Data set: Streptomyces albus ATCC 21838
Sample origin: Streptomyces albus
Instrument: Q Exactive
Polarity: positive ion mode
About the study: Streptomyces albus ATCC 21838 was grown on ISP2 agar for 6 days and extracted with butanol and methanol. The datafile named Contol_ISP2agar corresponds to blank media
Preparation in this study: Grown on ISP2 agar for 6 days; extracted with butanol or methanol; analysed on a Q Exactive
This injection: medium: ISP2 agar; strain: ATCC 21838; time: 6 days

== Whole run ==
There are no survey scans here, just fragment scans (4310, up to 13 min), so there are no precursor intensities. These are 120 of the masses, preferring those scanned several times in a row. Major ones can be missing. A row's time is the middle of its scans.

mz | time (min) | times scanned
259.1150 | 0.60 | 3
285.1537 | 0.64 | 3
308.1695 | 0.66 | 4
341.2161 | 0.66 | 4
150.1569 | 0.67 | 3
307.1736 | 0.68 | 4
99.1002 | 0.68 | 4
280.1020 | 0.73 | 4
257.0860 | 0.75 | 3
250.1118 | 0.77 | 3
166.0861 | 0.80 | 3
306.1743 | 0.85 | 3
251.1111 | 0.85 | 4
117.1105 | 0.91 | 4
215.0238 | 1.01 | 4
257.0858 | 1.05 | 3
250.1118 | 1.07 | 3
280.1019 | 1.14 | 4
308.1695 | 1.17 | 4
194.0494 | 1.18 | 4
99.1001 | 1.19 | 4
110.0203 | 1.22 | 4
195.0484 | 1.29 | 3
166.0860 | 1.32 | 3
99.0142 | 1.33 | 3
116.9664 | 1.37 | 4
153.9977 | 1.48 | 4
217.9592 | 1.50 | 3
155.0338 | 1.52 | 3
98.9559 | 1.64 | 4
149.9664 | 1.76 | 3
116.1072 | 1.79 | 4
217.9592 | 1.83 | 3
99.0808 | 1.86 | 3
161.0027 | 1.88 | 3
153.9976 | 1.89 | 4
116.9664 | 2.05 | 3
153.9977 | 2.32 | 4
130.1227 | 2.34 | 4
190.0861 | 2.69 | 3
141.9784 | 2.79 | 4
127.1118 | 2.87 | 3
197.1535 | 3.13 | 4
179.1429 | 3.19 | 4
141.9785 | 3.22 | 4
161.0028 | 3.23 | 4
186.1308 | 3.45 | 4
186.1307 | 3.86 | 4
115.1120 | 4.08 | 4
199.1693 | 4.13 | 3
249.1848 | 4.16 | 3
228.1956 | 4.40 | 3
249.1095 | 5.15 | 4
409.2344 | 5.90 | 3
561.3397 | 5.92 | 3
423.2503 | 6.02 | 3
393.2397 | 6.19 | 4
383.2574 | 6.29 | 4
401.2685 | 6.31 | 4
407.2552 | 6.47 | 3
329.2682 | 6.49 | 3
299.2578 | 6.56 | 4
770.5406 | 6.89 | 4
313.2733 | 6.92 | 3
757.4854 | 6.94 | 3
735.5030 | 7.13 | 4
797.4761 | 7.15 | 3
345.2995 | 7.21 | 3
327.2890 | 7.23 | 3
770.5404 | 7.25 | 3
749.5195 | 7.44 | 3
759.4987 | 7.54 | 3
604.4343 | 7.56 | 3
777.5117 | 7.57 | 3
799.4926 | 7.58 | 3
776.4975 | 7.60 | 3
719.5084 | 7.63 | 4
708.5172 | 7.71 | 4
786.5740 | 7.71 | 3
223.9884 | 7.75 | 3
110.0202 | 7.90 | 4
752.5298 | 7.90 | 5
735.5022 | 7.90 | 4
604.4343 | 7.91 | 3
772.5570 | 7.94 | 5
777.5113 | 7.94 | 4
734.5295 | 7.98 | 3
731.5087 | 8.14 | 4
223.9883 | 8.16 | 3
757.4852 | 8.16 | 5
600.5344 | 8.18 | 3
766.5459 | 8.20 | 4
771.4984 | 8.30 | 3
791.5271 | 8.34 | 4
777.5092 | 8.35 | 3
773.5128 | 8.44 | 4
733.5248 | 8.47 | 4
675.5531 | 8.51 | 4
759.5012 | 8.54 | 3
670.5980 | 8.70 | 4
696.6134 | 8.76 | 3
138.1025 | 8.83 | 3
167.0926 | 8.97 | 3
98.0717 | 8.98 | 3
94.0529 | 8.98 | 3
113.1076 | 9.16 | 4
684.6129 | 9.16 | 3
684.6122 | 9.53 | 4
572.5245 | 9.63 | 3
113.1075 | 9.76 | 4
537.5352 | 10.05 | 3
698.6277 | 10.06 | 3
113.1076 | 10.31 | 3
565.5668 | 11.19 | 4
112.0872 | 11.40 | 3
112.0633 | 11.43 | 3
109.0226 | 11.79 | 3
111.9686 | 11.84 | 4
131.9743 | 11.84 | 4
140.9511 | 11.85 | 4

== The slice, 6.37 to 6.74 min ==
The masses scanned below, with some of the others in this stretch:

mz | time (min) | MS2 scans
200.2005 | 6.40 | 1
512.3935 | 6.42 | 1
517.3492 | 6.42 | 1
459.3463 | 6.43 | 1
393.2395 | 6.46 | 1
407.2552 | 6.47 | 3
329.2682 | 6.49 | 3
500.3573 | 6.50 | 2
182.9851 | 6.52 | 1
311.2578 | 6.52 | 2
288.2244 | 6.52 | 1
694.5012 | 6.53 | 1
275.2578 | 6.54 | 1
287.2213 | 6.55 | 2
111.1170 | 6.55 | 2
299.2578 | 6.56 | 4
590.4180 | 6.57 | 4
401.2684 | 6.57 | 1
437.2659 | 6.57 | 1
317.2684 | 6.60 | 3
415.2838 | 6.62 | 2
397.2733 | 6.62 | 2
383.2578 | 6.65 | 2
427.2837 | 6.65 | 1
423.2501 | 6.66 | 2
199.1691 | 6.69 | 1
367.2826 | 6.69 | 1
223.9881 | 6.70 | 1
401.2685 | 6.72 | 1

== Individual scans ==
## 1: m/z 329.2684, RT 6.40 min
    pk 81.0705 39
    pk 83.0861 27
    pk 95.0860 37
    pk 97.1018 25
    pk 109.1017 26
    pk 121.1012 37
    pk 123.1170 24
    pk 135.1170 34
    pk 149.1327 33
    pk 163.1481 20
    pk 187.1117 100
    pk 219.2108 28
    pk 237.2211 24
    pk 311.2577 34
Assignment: Ion formula C19H37O4+; adduct and structure open. (p = 1.00). Class: Glycerolipids.
Peaks: 81.0705 C6H9+; 83.0861 C6H11+; 95.0860 C7H11+; 97.1018 C7H13+; 109.1017 C8H13+; 121.1012 C9H13+; 123.1170 C9H15+; 135.1170 C10H15+; 149.1327 C11H17+; 163.1481 C12H19+; 219.2108 C16H27+; 237.2211 C16H29O+ (C3H8O3 lost); 311.2577 C19H35O3+ (H2O lost)

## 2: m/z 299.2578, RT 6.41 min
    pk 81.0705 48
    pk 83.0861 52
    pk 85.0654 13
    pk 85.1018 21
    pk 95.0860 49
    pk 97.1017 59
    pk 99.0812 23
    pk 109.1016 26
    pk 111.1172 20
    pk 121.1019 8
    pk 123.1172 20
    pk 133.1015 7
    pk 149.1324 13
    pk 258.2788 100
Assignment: Likely formula C18H34O3 ([M+H]+, ion C18H35O3+). (p = 0.77).
Chance of each structure for C18H34O3 [M+H]+: FA 18:1+1O, CCCCCCCCC1OC1CCCCCCCC(=O)O 29%; 10-Oxooctadecanoic acid, CCCCCCCCC(=O)CCCCCCCCC(=O)O 5%; 12-Oxooctadecanoic acid, CCCCCCC(=O)CCCCCCCCCCC(=O)O 4%; none of these 62%
Peaks: 81.0705 C6H9+; 83.0861 C6H11+; 85.0654 C5H9O+; 85.1018 C6H13+; 95.0860 C7H11+; 97.1017 C7H13+; 99.0812 C6H11O+; 109.1016 C8H13+; 111.1172 C8H15+; 121.1019 C9H13+; 123.1172 C9H15+; 133.1015 C10H13+; 149.1324 C11H17+

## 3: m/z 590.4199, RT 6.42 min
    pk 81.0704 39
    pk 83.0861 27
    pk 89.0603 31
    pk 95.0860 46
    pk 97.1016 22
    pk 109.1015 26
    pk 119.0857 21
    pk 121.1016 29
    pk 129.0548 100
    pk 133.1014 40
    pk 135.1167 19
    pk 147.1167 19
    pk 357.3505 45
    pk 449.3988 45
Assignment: Likely formula C31H60NO7P ([M+H]+, ion C31H61NO7P+). (p = 0.87). Class: Glycerophospholipids.
Peaks: 81.0704 C6H9+; 83.0861 C6H11+; 95.0860 C7H11+; 97.1016 C7H13+; 109.1015 C8H13+; 119.0857 C9H11+; 121.1016 C9H13+; 129.0548 C6H9O3+; 133.1014 C10H13+; 135.1167 C10H15+; 147.1167 C11H15+; 449.3988 C29H53O3+

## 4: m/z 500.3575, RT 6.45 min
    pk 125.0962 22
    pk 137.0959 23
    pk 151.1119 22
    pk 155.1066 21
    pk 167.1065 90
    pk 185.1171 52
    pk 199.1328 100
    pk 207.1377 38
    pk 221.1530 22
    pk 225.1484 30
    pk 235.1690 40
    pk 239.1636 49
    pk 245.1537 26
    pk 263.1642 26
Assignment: Likely formula C27H46O7 ([M+NH4]+, ion C27H50NO7+). (p = 0.74).
Peaks: 125.0962 C8H13O+; 137.0959 C9H13O+; 151.1119 C10H15O+; 155.1066 C9H15O2+; 167.1065 C10H15O2+; 185.1171 C10H17O3+; 199.1328 C11H19O3+; 207.1377 C13H19O2+; 225.1484 C13H21O3+; 235.1690 C15H23O2+; 245.1537 C16H21O2+; 263.1642 C16H23O3+

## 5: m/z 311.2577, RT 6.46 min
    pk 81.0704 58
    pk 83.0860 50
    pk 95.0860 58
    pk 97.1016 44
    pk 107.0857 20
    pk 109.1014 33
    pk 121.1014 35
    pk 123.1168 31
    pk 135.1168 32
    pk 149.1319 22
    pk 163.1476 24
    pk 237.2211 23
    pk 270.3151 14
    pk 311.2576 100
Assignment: Ion formula C19H35O3+; adduct and structure open. (p = 1.00).
Peaks: 81.0704 C6H9+; 83.0860 C6H11+; 95.0860 C7H11+; 97.1016 C7H13+; 107.0857 C8H11+; 109.1014 C8H13+; 121.1014 C9H13+; 123.1168 C9H15+; 135.1168 C10H15+; 149.1319 C11H17+; 163.1476 C12H19+; 237.2211 C16H29O+ (C3H6O2 lost); 311.2576 C19H35O3+ (precursor)

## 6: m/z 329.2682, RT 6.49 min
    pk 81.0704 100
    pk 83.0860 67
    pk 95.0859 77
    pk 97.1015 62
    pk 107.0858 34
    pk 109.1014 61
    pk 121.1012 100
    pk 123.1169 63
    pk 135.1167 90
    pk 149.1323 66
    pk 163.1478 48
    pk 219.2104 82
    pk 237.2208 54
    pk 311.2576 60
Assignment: Likely formula C19H36O4 ([M+H]+, ion C19H37O4+). (p = 0.99). Class: Glycerolipids.
Peaks: 81.0704 C6H9+; 83.0860 C6H11+; 95.0859 C7H11+; 97.1015 C7H13+; 107.0858 C8H11+; 109.1014 C8H13+; 121.1012 C9H13+; 123.1169 C9H15+; 135.1167 C10H15+; 149.1323 C11H17+; 163.1478 C12H19+; 219.2104 C16H27+; 237.2208 C16H29O+ (C3H8O3 lost); 311.2576 C19H35O3+ (H2O lost)

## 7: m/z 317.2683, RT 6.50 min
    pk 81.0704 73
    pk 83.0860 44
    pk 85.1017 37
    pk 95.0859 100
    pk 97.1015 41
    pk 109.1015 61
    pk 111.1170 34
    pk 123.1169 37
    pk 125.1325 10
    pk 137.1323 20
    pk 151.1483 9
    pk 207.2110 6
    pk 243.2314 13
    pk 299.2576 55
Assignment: [M+H]+ of MG 15:0, C18H36O4. (p = 0.97).
Peaks: 81.0704 C6H9+; 83.0860 C6H11+; 85.1017 C6H13+; 95.0859 C7H11+; 97.1015 C7H13+; 109.1015 C8H13+; 111.1170 C8H15+; 123.1169 C9H15+; 125.1325 C9H17+; 137.1323 C10H17+; 151.1483 C11H19+; 207.2110 C15H27+; 243.2314 C15H31O2+ (C3H6O2 lost); 299.2576 C18H35O3+ (H2O lost)

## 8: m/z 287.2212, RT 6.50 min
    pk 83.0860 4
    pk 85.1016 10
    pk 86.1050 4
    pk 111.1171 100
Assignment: Likely formula C16H30O4 ([M+H]+, ion C16H31O4+). (p = 0.80).
Chance of each structure for C16H30O4 [M+H]+: 2,2,4-Trimethyl-1,3-pentadienol diisobutyrate, CC(C)C(=O)OCC(C)(C)C(OC(=O)C(C)C)C(C)C 26%; 2,4,4-trimethylpentane-1,3-diyl bis(2-methylpropanoate), CC(C)C(=O)OCC(C)C(OC(=O)C(C)C)C(C)(C)C 5%; none of these 69%
Peaks: 85.1016 C6H13+; 111.1171 C8H15+

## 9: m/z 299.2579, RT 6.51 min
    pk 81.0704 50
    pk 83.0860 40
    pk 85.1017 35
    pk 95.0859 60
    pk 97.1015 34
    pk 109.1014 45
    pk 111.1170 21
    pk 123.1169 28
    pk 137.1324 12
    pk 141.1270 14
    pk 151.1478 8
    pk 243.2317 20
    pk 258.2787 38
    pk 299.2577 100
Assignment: Comes out with scan 7, and together they fit one molecule, C18H36O4, as [M+H]+ there and [M+H-H2O]+ here. That would make the ion C18H35O3+.
Peaks: 81.0704 C6H9+; 83.0860 C6H11+; 85.1017 C6H13+; 95.0859 C7H11+; 97.1015 C7H13+; 109.1014 C8H13+; 111.1170 C8H15+; 123.1169 C9H15+; 137.1324 C10H17+; 141.1270 C9H17O+; 151.1478 C11H19+; 243.2317 C15H31O2+ (C3H4O lost); 299.2577 C18H35O3+ (precursor)

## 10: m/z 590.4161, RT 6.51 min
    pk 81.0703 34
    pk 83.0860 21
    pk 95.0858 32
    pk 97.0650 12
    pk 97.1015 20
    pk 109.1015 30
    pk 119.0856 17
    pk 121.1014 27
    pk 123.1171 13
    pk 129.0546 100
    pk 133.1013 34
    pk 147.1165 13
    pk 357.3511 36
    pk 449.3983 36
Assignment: Ion formula probably C31H61NO7P+. (p = 0.90). Class: Glycerophospholipids.
Peaks: 81.0703 C6H9+; 83.0860 C6H11+; 95.0858 C7H11+; 97.0650 C6H9O+; 97.1015 C7H13+; 109.1015 C8H13+; 119.0856 C9H11+; 121.1014 C9H13+; 123.1171 C9H15+; 129.0546 C6H9O3+; 133.1013 C10H13+; 147.1165 C11H15+; 357.3511 C26H45+; 449.3983 C29H53O3+

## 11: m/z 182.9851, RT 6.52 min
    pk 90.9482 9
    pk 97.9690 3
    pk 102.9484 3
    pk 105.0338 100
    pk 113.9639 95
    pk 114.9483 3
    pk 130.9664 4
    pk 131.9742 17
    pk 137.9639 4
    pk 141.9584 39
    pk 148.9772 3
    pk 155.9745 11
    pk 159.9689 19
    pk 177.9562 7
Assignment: Reads as inorganic or metal-containing ion. (p = 0.80)

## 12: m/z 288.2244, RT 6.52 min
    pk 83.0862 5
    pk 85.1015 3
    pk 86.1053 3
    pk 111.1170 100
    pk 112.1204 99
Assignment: Likely formula C16H30O4 ([M+H]+, ion C16H31O4+). The selected precursor is its M+1 isotope peak. (p = 0.74)

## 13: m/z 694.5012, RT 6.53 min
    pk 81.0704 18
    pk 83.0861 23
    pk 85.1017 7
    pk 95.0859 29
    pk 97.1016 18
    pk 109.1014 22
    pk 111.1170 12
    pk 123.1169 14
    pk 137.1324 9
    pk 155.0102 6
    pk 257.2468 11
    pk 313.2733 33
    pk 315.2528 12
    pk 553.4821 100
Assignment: Ion formula C36H73NO9P+; adduct and structure open. (p = 0.99). Class: Glycerophospholipids.
Peaks: 81.0704 C6H9+; 83.0861 C6H11+; 85.1017 C6H13+; 95.0859 C7H11+; 97.1016 C7H13+; 109.1014 C8H13+; 111.1170 C8H15+; 123.1169 C9H15+; 137.1324 C10H17+; 155.0102 C3H8O5P+; 313.2733 C19H37O3+; 315.2528 C18H35O4+; 553.4821 C34H65O5+

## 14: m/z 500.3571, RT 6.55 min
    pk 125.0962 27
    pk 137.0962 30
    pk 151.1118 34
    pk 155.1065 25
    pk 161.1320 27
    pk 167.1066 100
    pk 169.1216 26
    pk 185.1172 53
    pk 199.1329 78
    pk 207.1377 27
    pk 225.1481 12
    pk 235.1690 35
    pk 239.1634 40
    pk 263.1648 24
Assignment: Likely formula C27H46O7 ([M+NH4]+, ion C27H50NO7+). (p = 0.75).
Peaks: 125.0962 C8H13O+; 137.0962 C9H13O+; 151.1118 C10H15O+; 155.1065 C9H15O2+; 161.1320 C12H17+; 167.1066 C10H15O2+; 185.1172 C10H17O3+; 199.1329 C11H19O3+; 207.1377 C13H19O2+; 225.1481 C13H21O3+; 235.1690 C15H23O2+; 263.1648 C16H23O3+

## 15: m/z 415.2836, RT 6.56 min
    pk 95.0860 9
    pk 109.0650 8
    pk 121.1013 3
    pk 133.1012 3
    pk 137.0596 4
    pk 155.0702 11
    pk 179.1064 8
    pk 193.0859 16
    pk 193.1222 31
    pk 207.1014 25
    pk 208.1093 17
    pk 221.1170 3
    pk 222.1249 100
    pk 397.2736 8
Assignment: Ion formula C26H39O4+; adduct and structure open. (p = 0.99). Class: Prenol lipids.
Peaks: 95.0860 C7H11+; 109.0650 C7H9O+; 137.0596 C8H9O2+; 155.0702 C8H11O3+; 179.1064 C11H15O2+; 193.0859 C11H13O3+; 193.1222 C12H17O2+; 207.1014 C12H15O3+; 208.1093 C12H16O3+•; 222.1249 C13H18O3+•; 397.2736 C26H37O3+ (H2O lost)

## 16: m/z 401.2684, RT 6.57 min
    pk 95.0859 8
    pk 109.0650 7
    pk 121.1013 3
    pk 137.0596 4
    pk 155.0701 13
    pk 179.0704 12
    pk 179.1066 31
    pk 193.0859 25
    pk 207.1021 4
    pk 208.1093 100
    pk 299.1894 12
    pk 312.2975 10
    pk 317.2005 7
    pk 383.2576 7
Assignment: Ion formula C25H37O4+; adduct and structure open. (p = 1.00). Class: Prenol lipids.
Peaks: 95.0859 C7H11+; 109.0650 C7H9O+; 137.0596 C8H9O2+; 155.0701 C8H11O3+; 179.0704 C10H11O3+; 179.1066 C11H15O2+; 193.0859 C11H13O3+; 207.1021 C12H15O3+; 208.1093 C12H16O3+•; 383.2576 C25H35O3+ (H2O lost)

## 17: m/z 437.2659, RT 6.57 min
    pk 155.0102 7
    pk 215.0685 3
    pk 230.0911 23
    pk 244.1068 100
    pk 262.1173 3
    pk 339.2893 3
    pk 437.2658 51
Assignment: Tentatively CC=C(C)C(O)C(C)C=C(C)C=CCC(C)C=Cc1oc(OC)c(CC)c(=O)c1C (C26H38O4, [M+Na]+). (p = 0.63). Class: Prenol lipids. This ion alone may not settle the call.
Peaks: 230.0911 C12H15NaO3+•; 244.1068 C13H17NaO3+•; 437.2658 C26H38NaO4+ (precursor)

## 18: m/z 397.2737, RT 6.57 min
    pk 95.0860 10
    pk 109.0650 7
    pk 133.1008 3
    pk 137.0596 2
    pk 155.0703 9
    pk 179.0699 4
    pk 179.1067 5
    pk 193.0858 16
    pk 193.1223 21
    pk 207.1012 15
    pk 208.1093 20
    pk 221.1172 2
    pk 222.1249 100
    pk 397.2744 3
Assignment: Ion formula probably C26H37O3+. (p = 0.64). Class: Prenol lipids.
Peaks: 95.0860 C7H11+; 109.0650 C7H9O+; 155.0703 C8H11O3+; 179.1067 C11H15O2+; 193.0858 C11H13O3+; 193.1223 C12H17O2+; 207.1012 C12H15O3+; 208.1093 C12H16O3+•; 222.1249 C13H18O3+•; 397.2744 C26H37O3+ (precursor)

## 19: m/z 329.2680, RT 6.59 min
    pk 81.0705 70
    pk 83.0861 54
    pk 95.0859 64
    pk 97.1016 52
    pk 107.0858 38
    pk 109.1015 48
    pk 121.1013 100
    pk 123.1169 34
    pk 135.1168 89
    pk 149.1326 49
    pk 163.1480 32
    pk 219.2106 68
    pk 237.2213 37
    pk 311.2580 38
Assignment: Likely formula C19H36O4 ([M+H]+, ion C19H37O4+). (p = 0.99). Class: Glycerolipids.
Peaks: 81.0705 C6H9+; 83.0861 C6H11+; 95.0859 C7H11+; 97.1016 C7H13+; 107.0858 C8H11+; 109.1015 C8H13+; 121.1013 C9H13+; 123.1169 C9H15+; 135.1168 C10H15+; 149.1326 C11H17+; 163.1480 C12H19+; 219.2106 C16H27+; 237.2213 C16H29O+ (C3H8O3 lost); 311.2580 C19H35O3+ (H2O lost)

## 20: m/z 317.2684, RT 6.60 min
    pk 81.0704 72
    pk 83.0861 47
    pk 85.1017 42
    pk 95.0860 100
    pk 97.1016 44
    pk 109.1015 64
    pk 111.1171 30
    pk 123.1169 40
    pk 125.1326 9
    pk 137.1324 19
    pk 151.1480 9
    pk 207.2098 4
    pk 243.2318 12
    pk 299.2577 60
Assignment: [M+H]+ of MG 15:0, C18H36O4. (p = 0.97).
Peaks: 81.0704 C6H9+; 83.0861 C6H11+; 85.1017 C6H13+; 95.0860 C7H11+; 97.1016 C7H13+; 109.1015 C8H13+; 111.1171 C8H15+; 123.1169 C9H15+; 125.1326 C9H17+; 137.1324 C10H17+; 151.1480 C11H19+; 243.2318 C15H31O2+ (C3H6O2 lost); 299.2577 C18H35O3+ (H2O lost)

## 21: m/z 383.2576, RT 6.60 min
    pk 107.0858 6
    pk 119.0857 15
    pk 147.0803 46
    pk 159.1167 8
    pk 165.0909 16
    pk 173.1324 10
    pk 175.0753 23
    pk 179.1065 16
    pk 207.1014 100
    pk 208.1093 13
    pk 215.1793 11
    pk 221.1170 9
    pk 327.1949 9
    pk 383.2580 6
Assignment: Ion formula C25H35O3+; adduct and structure open. (p = 0.99).
Peaks: 107.0858 C8H11+; 119.0857 C9H11+; 147.0803 C10H11O+; 159.1167 C12H15+; 165.0909 C10H13O2+; 173.1324 C13H17+; 175.0753 C11H11O2+; 179.1065 C11H15O2+; 207.1014 C12H15O3+; 208.1093 C12H16O3+•; 215.1793 C16H23+; 221.1170 C13H17O3+; 327.1949 C21H27O3+ (C4H8 lost); 383.2580 C25H35O3+ (precursor)

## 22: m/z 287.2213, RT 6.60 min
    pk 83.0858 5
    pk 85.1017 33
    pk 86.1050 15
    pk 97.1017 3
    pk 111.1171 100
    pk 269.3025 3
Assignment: Likely formula C16H30O4 ([M+H]+, ion C16H31O4+). (p = 0.80).
Chance of each structure for C16H30O4 [M+H]+: 2,2,4-Trimethyl-1,3-pentadienol diisobutyrate, CC(C)C(=O)OCC(C)(C)C(OC(=O)C(C)C)C(C)C 26%; 2,4,4-trimethylpentane-1,3-diyl bis(2-methylpropanoate), CC(C)C(=O)OCC(C)C(OC(=O)C(C)C)C(C)(C)C 5%; none of these 69%
Peaks: 83.0858 C6H11+; 85.1017 C6H13+; 111.1171 C8H15+

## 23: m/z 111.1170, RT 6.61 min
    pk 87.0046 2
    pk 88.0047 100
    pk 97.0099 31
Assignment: Ion formula probably C8H15+. Much of the strong signal is not assigned to this ion.

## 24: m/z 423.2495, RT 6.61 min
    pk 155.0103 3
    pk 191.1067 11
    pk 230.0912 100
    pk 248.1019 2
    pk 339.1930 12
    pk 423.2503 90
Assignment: Likely formula C25H36O4 ([M+Na]+, ion C25H36NaO4+). This ion alone may not settle the call. (p = 0.90).
Peaks: 191.1067 C12H15O2+; 230.0912 C12H15NaO3+•; 339.1930 C20H28NaO3+ (C5H8O lost); 423.2503 C25H36NaO4+ (precursor)

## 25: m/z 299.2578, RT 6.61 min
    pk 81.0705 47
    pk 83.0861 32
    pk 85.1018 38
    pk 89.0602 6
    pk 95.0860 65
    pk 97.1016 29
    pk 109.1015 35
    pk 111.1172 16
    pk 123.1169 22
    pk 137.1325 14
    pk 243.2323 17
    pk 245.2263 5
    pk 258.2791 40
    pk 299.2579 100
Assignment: Elutes with scan 7, and together they fit one molecule, C18H36O4, as [M+H]+ there and [M+H-H2O]+ here. The ion is then C18H35O3+.
Peaks: 81.0705 C6H9+; 83.0861 C6H11+; 85.1018 C6H13+; 95.0860 C7H11+; 97.1016 C7H13+; 109.1015 C8H13+; 111.1172 C8H15+; 123.1169 C9H15+; 137.1325 C10H17+; 243.2323 C15H31O2+ (C3H4O lost); 245.2263 C18H29+ (3 H2O lost); 299.2579 C18H35O3+ (precursor)

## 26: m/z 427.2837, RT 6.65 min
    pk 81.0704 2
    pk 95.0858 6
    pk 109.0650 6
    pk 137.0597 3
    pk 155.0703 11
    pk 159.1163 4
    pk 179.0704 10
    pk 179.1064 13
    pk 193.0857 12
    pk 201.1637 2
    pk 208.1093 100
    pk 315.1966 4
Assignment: Level 4: C27H39O4+.
Peaks: 95.0858 C7H11+; 109.0650 C7H9O+; 155.0703 C8H11O3+; 159.1163 C12H15+; 179.0704 C10H11O3+; 179.1064 C11H15O2+; 193.0857 C11H13O3+; 208.1093 C12H16O3+•

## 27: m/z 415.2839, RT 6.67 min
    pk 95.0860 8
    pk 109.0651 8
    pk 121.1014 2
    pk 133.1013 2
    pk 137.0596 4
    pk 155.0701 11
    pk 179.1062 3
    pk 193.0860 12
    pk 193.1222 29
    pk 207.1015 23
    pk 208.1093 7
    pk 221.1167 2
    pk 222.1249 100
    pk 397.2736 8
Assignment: Appears at about the same time as scan 17, and the two masses fit one molecule, C26H38O4, as [M+Na]+ there and [M+H]+ here. The ion is then C26H39O4+.
Peaks: 95.0860 C7H11+; 109.0651 C7H9O+; 137.0596 C8H9O2+; 155.0701 C8H11O3+; 193.0860 C11H13O3+; 193.1222 C12H17O2+; 207.1015 C12H15O3+; 222.1249 C13H18O3+•; 397.2736 C26H37O3+ (H2O lost)

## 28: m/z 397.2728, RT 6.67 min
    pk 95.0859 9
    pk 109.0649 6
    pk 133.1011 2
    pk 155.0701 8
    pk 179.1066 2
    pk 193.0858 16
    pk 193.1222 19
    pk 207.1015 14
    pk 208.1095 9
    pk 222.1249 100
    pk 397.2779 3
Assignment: Ion formula probably C26H37O3+. (p = 0.64).
Peaks: 95.0859 C7H11+; 109.0649 C7H9O+; 155.0701 C8H11O3+; 193.0858 C11H13O3+; 193.1222 C12H17O2+; 207.1015 C12H15O3+; 222.1249 C13H18O3+•; 397.2779 C26H37O3+ (precursor)

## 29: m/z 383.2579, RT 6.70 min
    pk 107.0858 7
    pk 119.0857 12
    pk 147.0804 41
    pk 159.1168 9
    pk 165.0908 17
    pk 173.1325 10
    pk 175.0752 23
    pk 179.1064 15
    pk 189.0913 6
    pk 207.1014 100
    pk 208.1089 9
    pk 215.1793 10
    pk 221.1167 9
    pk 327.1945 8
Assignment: Ion formula C25H35O3+; adduct and structure open. (p = 0.99). Class: Prenol lipids.
Chance of each structure: Actinopyrone D, CC=C(C)C(O)C(C)C=C(C)C=CCC(C)C=Cc1oc(OC)c(C)c(=O)c1C as [M+H-H2O]+ 10%; CC=C(C)C(O)C(C)C=C(C)C=CCC(C)=CCc1oc(O)c(CC)c(=O)c1C as [M+H-H2O]+ 4%; CC=C(C)C=C(C)C=C(C)C=CCC(C)C=Cc1oc(OC)c(C)c(=O)c1C as [M+H]+ (in silico) 3%; none of these 83%
Peaks: 107.0858 C8H11+; 119.0857 C9H11+; 147.0804 C10H11O+; 159.1168 C12H15+; 165.0908 C10H13O2+; 173.1325 C13H17+; 175.0752 C11H11O2+; 179.1064 C11H15O2+; 189.0913 C12H13O2+; 207.1014 C12H15O3+; 215.1793 C16H23+

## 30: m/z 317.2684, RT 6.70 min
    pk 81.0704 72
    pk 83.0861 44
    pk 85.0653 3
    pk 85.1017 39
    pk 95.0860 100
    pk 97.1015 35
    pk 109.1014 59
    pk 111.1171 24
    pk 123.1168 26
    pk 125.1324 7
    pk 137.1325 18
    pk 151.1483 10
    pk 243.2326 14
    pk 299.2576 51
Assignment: [M+H]+ of MG 15:0, C18H36O4. (p = 0.97).
Peaks: 81.0704 C6H9+; 83.0861 C6H11+; 85.1017 C6H13+; 95.0860 C7H11+; 97.1015 C7H13+; 109.1014 C8H13+; 111.1171 C8H15+; 123.1168 C9H15+; 125.1324 C9H17+; 137.1325 C10H17+; 151.1483 C11H19+; 243.2326 C15H31O2+ (C3H6O2 lost); 299.2576 C18H35O3+ (H2O lost)

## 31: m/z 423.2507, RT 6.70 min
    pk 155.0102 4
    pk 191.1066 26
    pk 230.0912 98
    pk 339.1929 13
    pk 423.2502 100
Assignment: Likely formula C25H36O4 ([M+Na]+, ion C25H36NaO4+). This ion alone may not settle the call. (p = 0.92).
Peaks: 191.1066 C12H15O2+; 230.0912 C12H15NaO3+•; 339.1929 C20H28NaO3+ (C5H8O lost); 423.2502 C25H36NaO4+ (precursor)

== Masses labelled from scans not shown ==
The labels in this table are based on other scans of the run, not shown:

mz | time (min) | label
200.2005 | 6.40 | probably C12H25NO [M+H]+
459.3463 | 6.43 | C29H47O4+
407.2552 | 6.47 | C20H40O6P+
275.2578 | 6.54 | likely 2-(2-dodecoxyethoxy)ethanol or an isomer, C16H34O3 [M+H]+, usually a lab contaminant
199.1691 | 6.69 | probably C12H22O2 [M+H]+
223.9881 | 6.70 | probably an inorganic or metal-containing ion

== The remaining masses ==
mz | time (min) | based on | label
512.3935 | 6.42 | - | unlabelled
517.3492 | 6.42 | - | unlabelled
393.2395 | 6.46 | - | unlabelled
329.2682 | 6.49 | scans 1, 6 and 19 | probably C19H36O4 [M+H]+
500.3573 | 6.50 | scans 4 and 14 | probably C27H46O7 [M+NH4]+
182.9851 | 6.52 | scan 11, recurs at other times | probably an inorganic or metal-containing ion (perhaps background, or a peak's tail)
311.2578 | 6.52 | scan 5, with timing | probably [M+H-H2O]+ of the molecule that gives 329.2682 (C19H36O4)
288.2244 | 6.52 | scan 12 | perhaps an isotope peak of C16H31O4+
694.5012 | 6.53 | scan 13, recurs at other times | C36H73NO9P+ (perhaps background, or a peak's tail)
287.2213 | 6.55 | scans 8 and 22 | probably C16H30O4 [M+H]+
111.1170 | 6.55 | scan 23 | tentatively C8H15+ (the spectrum may be mixed)
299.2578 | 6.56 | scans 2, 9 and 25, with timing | probably [M+H-H2O]+ of the molecule that gives 317.2684 (MG 15:0)
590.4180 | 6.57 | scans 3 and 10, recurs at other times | probably C31H60NO7P [M+H]+ (perhaps background, or a peak's tail)
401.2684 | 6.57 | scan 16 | C25H37O4+
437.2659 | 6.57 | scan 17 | tentatively CC=C(C)C(O)C(C)C=C(C)C=CCC(C)C=Cc1oc(OC)c(CC)c(=O)c1C, C26H38O4 [M+Na]+
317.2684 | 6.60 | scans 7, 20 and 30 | MG 15:0, C18H36O4 [M+H]+
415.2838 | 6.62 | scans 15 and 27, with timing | probably [M+H]+ of the molecule that gives 437.2659 (C26H38O4)
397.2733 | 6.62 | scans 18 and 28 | tentatively C26H37O3+
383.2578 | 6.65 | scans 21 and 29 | C25H35O3+
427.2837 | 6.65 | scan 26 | C27H39O4+
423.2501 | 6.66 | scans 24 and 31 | probably C25H36O4 [M+Na]+
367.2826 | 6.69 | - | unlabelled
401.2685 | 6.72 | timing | probably [M+H]+ of the molecule that gives 423.2501 (C25H36O4)

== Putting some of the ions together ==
- At 6.49 min, 2 masses probably come from one molecule, C19H36O4: 329.2682 [M+H]+ and 311.2578 [M+H-H2O]+.
- At 6.57 min, 2 masses probably come from one molecule, tentatively CC=C(C)C(O)C(C)C=C(C)C=CCC(C)C=Cc1oc(OC)c(CC)c(=O)c1C (C26H38O4): 437.2659 [M+Na]+ and 415.2838 [M+H]+.
- At 6.60 min, 2 masses probably come from one molecule, MG 15:0 (C18H36O4): 317.2684 [M+H]+ and 299.2578 [M+H-H2O]+.
- At 6.66 min, 2 masses probably come from one molecule, C25H36O4: 423.2501 [M+Na]+ and 401.2685 [M+H]+.